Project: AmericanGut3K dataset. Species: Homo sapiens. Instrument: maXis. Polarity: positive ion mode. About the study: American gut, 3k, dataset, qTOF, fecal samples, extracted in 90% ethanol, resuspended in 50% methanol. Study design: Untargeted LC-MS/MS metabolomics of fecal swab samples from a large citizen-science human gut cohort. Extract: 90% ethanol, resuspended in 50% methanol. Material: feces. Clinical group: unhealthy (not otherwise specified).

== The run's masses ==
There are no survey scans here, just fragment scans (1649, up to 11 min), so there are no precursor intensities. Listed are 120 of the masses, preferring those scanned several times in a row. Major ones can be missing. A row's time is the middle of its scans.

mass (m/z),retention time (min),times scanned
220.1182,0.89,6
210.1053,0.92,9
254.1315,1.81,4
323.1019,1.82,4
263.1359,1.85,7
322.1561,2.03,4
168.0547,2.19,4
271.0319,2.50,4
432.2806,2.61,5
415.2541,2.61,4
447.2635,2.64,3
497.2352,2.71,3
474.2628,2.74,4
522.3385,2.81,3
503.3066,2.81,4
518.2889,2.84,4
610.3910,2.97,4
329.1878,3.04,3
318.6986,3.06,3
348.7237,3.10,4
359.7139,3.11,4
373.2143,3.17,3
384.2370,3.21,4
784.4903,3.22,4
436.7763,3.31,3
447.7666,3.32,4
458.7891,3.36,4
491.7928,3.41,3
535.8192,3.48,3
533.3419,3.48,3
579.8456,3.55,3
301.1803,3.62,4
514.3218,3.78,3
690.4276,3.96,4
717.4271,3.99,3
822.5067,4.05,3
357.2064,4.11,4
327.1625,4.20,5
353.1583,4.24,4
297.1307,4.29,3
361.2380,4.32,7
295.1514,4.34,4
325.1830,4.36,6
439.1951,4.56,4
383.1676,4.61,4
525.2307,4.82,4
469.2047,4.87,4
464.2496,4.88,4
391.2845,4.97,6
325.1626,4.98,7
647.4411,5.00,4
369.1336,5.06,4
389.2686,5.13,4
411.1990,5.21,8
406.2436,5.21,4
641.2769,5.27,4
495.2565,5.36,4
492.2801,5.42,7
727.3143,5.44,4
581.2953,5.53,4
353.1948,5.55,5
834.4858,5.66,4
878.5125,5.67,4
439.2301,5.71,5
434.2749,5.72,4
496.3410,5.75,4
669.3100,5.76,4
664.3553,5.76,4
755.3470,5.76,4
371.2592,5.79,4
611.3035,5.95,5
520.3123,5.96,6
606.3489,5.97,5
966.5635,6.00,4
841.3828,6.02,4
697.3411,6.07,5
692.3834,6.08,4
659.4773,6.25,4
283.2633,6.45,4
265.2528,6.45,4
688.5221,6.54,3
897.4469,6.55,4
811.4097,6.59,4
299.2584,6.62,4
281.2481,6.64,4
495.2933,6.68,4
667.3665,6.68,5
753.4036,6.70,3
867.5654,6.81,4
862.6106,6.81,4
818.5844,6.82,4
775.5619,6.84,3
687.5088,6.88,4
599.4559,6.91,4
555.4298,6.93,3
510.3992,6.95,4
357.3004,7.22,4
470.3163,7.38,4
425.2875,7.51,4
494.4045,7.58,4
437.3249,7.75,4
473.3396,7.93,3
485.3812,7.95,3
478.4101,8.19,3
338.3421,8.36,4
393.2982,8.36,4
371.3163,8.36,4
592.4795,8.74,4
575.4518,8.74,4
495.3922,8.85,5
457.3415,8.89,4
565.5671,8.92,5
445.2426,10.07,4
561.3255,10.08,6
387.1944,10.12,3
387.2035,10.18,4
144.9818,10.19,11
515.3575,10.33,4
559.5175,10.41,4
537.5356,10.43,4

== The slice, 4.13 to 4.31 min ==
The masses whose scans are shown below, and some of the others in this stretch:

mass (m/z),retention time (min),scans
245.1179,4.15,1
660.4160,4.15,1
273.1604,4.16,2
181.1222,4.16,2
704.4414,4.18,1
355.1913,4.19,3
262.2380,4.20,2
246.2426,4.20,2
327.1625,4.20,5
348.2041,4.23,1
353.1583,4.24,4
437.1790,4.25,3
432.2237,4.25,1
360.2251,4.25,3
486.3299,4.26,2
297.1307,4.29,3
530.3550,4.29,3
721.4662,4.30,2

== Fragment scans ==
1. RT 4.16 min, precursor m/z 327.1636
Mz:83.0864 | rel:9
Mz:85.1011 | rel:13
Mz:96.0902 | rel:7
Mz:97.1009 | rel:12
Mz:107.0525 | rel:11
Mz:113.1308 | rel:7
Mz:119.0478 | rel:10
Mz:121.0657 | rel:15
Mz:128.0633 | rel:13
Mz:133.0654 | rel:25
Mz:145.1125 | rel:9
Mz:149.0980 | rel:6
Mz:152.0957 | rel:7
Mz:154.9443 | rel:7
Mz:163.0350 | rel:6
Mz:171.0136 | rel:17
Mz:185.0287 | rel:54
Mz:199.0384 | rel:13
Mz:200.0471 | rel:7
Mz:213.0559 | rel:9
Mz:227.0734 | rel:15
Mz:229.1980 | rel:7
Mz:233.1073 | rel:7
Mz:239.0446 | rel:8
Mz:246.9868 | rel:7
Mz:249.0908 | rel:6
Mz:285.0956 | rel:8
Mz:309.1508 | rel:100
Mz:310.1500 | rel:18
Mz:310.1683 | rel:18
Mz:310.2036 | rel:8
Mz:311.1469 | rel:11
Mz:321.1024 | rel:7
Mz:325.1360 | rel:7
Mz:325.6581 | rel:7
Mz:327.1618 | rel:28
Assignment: Best ion formula, uncertain: C18H20FN4O+. A better scan would help confirm this. (p = 0.52).
Fragment ions: 83.0864 = C6H11+ | 85.1011 = C6H13+ | 97.1009 = C7H13+ | 133.0654 = C9H9O+ | 145.1125 = C7H14FN2+ | 213.0559 = C11H6FN4+ | 309.1508 = C18H18FN4+ | 327.1618 = C18H20FN4O+ (precursor)

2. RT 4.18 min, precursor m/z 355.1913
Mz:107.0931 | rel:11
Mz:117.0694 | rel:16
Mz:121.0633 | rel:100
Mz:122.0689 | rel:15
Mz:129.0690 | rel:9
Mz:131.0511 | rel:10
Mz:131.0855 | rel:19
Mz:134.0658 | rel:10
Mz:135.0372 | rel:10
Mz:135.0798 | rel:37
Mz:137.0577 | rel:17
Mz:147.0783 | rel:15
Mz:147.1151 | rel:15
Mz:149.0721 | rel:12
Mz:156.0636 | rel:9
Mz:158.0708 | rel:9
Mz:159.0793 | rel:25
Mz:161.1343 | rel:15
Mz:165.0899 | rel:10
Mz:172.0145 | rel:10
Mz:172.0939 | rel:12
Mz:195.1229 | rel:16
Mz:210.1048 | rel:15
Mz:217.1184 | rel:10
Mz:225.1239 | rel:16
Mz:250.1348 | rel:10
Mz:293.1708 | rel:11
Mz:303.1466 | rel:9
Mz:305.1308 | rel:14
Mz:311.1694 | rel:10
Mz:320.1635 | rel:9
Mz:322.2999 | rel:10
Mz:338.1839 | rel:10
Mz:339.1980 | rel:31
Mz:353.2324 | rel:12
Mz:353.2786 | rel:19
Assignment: Ion formula C22H27O4+; adduct and structure open. A better scan would help confirm this. Much of the strong signal is not assigned to this ion.

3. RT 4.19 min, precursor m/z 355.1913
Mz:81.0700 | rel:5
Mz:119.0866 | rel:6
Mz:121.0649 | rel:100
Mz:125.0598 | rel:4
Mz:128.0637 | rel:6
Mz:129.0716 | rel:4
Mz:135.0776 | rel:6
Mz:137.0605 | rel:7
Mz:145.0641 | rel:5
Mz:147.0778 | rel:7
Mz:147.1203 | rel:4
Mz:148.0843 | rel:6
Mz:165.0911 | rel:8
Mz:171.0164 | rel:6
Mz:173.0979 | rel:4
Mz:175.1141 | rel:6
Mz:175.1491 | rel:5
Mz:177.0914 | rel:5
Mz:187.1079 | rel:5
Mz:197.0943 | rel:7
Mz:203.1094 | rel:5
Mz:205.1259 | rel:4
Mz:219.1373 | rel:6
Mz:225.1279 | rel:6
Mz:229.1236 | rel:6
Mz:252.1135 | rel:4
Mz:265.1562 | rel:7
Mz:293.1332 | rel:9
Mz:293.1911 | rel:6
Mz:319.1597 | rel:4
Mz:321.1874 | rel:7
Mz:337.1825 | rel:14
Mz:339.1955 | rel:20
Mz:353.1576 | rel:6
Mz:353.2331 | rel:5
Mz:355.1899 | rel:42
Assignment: Ion formula C22H27O4+; adduct and structure open. A better scan would help confirm this. (p = 0.93).
Fragment ions: 81.0700 = C6H9+ | 121.0649 = C8H9O+ | 145.0641 = C10H9O+ | 165.0911 = C10H13O2+ | 177.0914 = C11H13O2+ | 219.1373 = C14H19O2+ | 225.1279 = C16H17O+ | 293.1911 = C21H25O+ | 355.1899 = C22H27O4+ (precursor)

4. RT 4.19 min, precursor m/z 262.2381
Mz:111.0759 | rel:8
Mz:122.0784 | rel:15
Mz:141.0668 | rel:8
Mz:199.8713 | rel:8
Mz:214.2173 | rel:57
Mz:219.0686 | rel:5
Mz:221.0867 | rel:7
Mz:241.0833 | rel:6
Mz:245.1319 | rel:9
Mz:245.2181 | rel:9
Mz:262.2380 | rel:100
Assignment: Best ion formula, uncertain: C14H32NO3+. A better scan would help confirm this.

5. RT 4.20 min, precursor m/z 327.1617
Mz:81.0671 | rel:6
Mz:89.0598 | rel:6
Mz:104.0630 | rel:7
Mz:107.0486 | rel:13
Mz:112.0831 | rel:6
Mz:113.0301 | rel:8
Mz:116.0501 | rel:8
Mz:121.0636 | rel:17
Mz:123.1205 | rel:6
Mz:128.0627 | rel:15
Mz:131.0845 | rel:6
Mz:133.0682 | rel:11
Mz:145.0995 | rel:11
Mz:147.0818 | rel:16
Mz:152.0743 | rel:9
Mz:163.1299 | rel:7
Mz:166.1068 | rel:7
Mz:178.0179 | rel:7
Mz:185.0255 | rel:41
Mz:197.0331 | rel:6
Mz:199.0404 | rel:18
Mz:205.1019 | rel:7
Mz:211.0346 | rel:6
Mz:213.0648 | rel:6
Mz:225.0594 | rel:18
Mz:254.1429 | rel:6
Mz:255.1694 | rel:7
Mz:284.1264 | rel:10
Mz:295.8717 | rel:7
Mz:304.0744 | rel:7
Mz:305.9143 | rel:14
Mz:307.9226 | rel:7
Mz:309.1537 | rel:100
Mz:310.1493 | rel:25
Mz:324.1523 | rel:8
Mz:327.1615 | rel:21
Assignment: Best ion formula, uncertain: C18H20FN4O+. A better scan would help confirm this.

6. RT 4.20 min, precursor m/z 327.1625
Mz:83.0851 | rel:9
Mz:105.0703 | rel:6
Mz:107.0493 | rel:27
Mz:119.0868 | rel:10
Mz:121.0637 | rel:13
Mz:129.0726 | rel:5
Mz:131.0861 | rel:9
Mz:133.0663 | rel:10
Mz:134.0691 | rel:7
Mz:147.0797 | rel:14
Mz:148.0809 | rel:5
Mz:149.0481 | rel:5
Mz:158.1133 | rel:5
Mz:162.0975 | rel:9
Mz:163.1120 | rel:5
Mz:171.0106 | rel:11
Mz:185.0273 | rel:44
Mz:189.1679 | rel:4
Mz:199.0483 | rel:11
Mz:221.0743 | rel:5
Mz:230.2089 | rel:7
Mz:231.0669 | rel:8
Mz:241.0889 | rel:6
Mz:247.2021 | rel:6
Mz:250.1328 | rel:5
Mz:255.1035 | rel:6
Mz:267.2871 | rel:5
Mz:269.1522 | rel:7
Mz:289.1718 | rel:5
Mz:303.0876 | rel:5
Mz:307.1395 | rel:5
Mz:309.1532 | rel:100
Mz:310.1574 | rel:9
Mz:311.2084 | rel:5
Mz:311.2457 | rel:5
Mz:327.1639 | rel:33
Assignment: Best ion formula, uncertain: C18H20FN4O+. A better scan would help confirm this.

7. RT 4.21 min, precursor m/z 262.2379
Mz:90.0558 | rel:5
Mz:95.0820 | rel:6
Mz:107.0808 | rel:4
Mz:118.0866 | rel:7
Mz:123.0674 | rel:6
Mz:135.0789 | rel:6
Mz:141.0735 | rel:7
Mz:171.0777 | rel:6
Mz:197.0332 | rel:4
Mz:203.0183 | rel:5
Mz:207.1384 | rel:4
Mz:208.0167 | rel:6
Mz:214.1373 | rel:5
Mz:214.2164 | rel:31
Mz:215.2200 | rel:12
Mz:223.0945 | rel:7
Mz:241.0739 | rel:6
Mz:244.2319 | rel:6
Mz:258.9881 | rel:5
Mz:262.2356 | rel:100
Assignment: Best ion formula, uncertain: C14H32NO3+.

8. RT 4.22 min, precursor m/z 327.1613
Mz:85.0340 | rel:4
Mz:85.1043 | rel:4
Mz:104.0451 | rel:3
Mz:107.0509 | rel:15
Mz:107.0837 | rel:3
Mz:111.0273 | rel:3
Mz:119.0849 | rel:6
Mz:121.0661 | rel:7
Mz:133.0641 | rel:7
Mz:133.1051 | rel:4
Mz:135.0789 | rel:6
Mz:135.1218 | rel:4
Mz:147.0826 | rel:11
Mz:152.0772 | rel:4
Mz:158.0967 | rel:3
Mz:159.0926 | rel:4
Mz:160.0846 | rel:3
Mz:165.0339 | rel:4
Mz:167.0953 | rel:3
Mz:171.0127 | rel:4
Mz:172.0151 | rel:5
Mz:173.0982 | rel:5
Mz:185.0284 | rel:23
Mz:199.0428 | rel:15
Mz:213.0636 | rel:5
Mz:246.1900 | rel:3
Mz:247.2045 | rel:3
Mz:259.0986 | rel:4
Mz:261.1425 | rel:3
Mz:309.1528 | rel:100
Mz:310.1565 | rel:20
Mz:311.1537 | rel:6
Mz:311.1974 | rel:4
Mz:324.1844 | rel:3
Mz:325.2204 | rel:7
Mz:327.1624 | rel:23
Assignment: Ion formula C20H23O4+; adduct and structure open. A better scan would help confirm this.

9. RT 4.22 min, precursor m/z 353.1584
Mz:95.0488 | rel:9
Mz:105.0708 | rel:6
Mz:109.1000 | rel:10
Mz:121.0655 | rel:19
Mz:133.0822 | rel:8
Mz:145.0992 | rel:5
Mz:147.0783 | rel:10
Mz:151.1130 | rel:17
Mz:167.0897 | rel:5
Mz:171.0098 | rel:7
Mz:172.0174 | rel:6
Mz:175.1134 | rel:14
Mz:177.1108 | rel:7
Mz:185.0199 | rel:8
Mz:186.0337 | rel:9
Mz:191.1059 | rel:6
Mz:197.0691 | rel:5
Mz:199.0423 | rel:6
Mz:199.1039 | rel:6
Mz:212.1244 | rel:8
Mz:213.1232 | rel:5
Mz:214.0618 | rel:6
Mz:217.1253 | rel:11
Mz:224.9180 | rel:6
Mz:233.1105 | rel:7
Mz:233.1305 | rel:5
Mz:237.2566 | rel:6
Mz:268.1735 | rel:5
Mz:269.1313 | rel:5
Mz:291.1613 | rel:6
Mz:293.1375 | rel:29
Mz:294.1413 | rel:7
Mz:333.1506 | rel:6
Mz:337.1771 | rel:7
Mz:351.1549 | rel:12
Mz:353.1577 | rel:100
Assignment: Best ion formula, uncertain: C16H26NaO7+. A better scan would help confirm this.

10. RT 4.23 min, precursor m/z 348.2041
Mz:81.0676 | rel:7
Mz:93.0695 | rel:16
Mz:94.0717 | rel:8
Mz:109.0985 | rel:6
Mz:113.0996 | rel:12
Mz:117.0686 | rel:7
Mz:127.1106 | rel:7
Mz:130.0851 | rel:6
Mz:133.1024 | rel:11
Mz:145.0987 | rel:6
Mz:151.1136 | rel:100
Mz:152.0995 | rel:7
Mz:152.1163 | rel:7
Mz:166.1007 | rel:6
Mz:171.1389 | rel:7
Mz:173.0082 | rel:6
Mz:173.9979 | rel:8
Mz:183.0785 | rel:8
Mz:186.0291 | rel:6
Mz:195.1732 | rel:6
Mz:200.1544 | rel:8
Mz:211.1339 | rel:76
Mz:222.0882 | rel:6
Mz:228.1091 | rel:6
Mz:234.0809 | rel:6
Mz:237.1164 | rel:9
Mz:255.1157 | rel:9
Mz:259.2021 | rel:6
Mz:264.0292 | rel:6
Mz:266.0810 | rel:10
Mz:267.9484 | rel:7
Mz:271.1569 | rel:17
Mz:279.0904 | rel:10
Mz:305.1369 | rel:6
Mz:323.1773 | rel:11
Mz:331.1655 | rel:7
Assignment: Ion formula C16H30NO7+; adduct and structure open. A better scan would help confirm this. Much of the strong signal is not assigned to this ion.

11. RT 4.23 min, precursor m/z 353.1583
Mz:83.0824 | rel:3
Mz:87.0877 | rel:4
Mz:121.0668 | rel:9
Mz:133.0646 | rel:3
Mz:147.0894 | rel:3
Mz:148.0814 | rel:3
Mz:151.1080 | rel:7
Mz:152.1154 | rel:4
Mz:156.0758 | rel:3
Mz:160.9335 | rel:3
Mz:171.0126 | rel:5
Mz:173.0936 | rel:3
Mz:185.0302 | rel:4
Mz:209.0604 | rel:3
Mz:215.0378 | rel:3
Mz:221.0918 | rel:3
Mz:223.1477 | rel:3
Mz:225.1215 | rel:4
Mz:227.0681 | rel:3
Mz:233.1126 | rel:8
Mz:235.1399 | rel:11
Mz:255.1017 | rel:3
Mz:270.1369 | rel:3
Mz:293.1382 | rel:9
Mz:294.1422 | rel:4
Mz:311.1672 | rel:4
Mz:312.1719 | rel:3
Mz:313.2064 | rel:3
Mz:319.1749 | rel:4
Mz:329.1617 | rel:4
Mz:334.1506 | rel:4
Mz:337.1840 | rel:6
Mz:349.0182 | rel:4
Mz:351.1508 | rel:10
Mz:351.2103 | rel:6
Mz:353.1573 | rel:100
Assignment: Best ion formula, uncertain: C16H26NaO7+. A better scan would help confirm this.

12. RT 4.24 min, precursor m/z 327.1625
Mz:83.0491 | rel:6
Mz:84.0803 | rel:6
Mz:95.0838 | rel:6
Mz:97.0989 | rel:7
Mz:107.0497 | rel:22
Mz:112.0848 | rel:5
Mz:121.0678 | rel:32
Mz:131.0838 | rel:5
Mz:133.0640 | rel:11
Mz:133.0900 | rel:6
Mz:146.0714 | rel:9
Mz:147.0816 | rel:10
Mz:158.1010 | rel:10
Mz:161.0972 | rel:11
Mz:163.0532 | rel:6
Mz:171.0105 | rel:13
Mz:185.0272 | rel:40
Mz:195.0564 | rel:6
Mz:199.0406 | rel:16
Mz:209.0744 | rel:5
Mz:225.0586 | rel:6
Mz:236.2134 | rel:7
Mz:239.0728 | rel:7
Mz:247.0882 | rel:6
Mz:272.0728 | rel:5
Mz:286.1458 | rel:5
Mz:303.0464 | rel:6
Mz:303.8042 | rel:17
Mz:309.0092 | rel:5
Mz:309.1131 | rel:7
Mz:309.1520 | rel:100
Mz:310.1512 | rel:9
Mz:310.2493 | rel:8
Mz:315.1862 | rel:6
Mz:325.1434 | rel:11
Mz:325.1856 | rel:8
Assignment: Neutral losses: H2O to 309.1520. Small ions: 107.0497 C7H7O+, 84.0803 C5H10N+. Candidate ion formulas, none certain: C17H27O4S+, score 0.37.

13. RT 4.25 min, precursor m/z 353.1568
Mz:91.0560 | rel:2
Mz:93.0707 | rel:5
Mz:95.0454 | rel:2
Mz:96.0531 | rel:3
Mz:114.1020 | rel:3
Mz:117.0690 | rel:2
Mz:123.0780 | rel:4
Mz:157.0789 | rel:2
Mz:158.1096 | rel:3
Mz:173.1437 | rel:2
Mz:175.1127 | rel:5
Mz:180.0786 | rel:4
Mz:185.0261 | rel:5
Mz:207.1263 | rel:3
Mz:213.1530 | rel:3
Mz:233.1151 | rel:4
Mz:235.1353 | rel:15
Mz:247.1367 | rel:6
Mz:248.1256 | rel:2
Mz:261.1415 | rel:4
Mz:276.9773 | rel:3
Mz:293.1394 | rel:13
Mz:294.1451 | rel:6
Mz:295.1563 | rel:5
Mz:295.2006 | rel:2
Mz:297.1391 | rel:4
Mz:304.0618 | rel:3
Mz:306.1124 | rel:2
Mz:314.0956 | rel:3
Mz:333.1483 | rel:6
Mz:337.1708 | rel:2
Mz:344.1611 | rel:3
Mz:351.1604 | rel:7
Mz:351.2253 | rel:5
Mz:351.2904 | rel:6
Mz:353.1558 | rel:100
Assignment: Best ion formula, uncertain: C16H26NaO7+. A better scan would help confirm this.

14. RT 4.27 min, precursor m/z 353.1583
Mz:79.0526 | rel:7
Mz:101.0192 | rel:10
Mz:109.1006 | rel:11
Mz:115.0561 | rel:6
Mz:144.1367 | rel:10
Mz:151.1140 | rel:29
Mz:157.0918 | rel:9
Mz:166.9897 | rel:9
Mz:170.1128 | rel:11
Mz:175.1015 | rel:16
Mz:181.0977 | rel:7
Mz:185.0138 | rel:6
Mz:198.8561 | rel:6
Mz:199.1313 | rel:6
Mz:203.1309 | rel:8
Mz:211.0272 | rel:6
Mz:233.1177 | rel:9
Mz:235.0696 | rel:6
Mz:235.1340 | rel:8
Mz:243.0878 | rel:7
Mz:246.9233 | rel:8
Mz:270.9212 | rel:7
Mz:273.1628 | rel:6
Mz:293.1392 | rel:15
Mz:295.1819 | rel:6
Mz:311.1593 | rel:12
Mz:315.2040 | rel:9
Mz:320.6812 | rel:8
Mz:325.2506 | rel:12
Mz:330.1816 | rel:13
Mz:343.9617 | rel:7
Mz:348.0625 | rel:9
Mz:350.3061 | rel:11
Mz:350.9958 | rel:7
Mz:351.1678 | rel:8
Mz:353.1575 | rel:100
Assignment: Best ion formula, uncertain: C16H26NaO7+. A better scan would help confirm this.

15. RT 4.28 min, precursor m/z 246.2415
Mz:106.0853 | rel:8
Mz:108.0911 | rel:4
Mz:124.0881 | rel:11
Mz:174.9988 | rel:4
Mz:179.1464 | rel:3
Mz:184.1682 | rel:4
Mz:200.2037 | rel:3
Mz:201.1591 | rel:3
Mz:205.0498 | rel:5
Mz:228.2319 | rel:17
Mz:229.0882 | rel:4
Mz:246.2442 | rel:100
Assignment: Candidate ion formulas, none certain: C14H32NO2+, score 0.76. The first would be C14H31NO2 as [M+H]+. Assuming C14H32NO2+: peaks explained: 228.2319 C14H30NO+, 184.1682 C11H22NO+, 106.0853 C4H12NO2+.

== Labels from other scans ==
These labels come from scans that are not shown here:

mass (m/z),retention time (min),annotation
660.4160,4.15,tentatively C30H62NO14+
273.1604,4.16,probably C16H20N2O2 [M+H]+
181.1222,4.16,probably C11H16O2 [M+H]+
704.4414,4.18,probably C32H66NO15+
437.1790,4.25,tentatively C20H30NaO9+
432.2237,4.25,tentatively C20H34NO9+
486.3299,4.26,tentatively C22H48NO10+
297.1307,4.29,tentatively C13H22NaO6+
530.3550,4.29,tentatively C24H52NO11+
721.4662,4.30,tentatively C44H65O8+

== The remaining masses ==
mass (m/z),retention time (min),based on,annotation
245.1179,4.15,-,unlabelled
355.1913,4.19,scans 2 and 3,probably C22H27O4+ (the spectrum may be mixed)
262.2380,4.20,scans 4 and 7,tentatively C14H32NO3+
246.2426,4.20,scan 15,unlabelled
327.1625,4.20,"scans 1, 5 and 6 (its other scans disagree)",tentatively C18H20FN4O+
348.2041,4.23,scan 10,probably C16H30NO7+ (the spectrum may be mixed)
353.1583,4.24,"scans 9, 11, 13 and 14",tentatively C16H26NaO7+
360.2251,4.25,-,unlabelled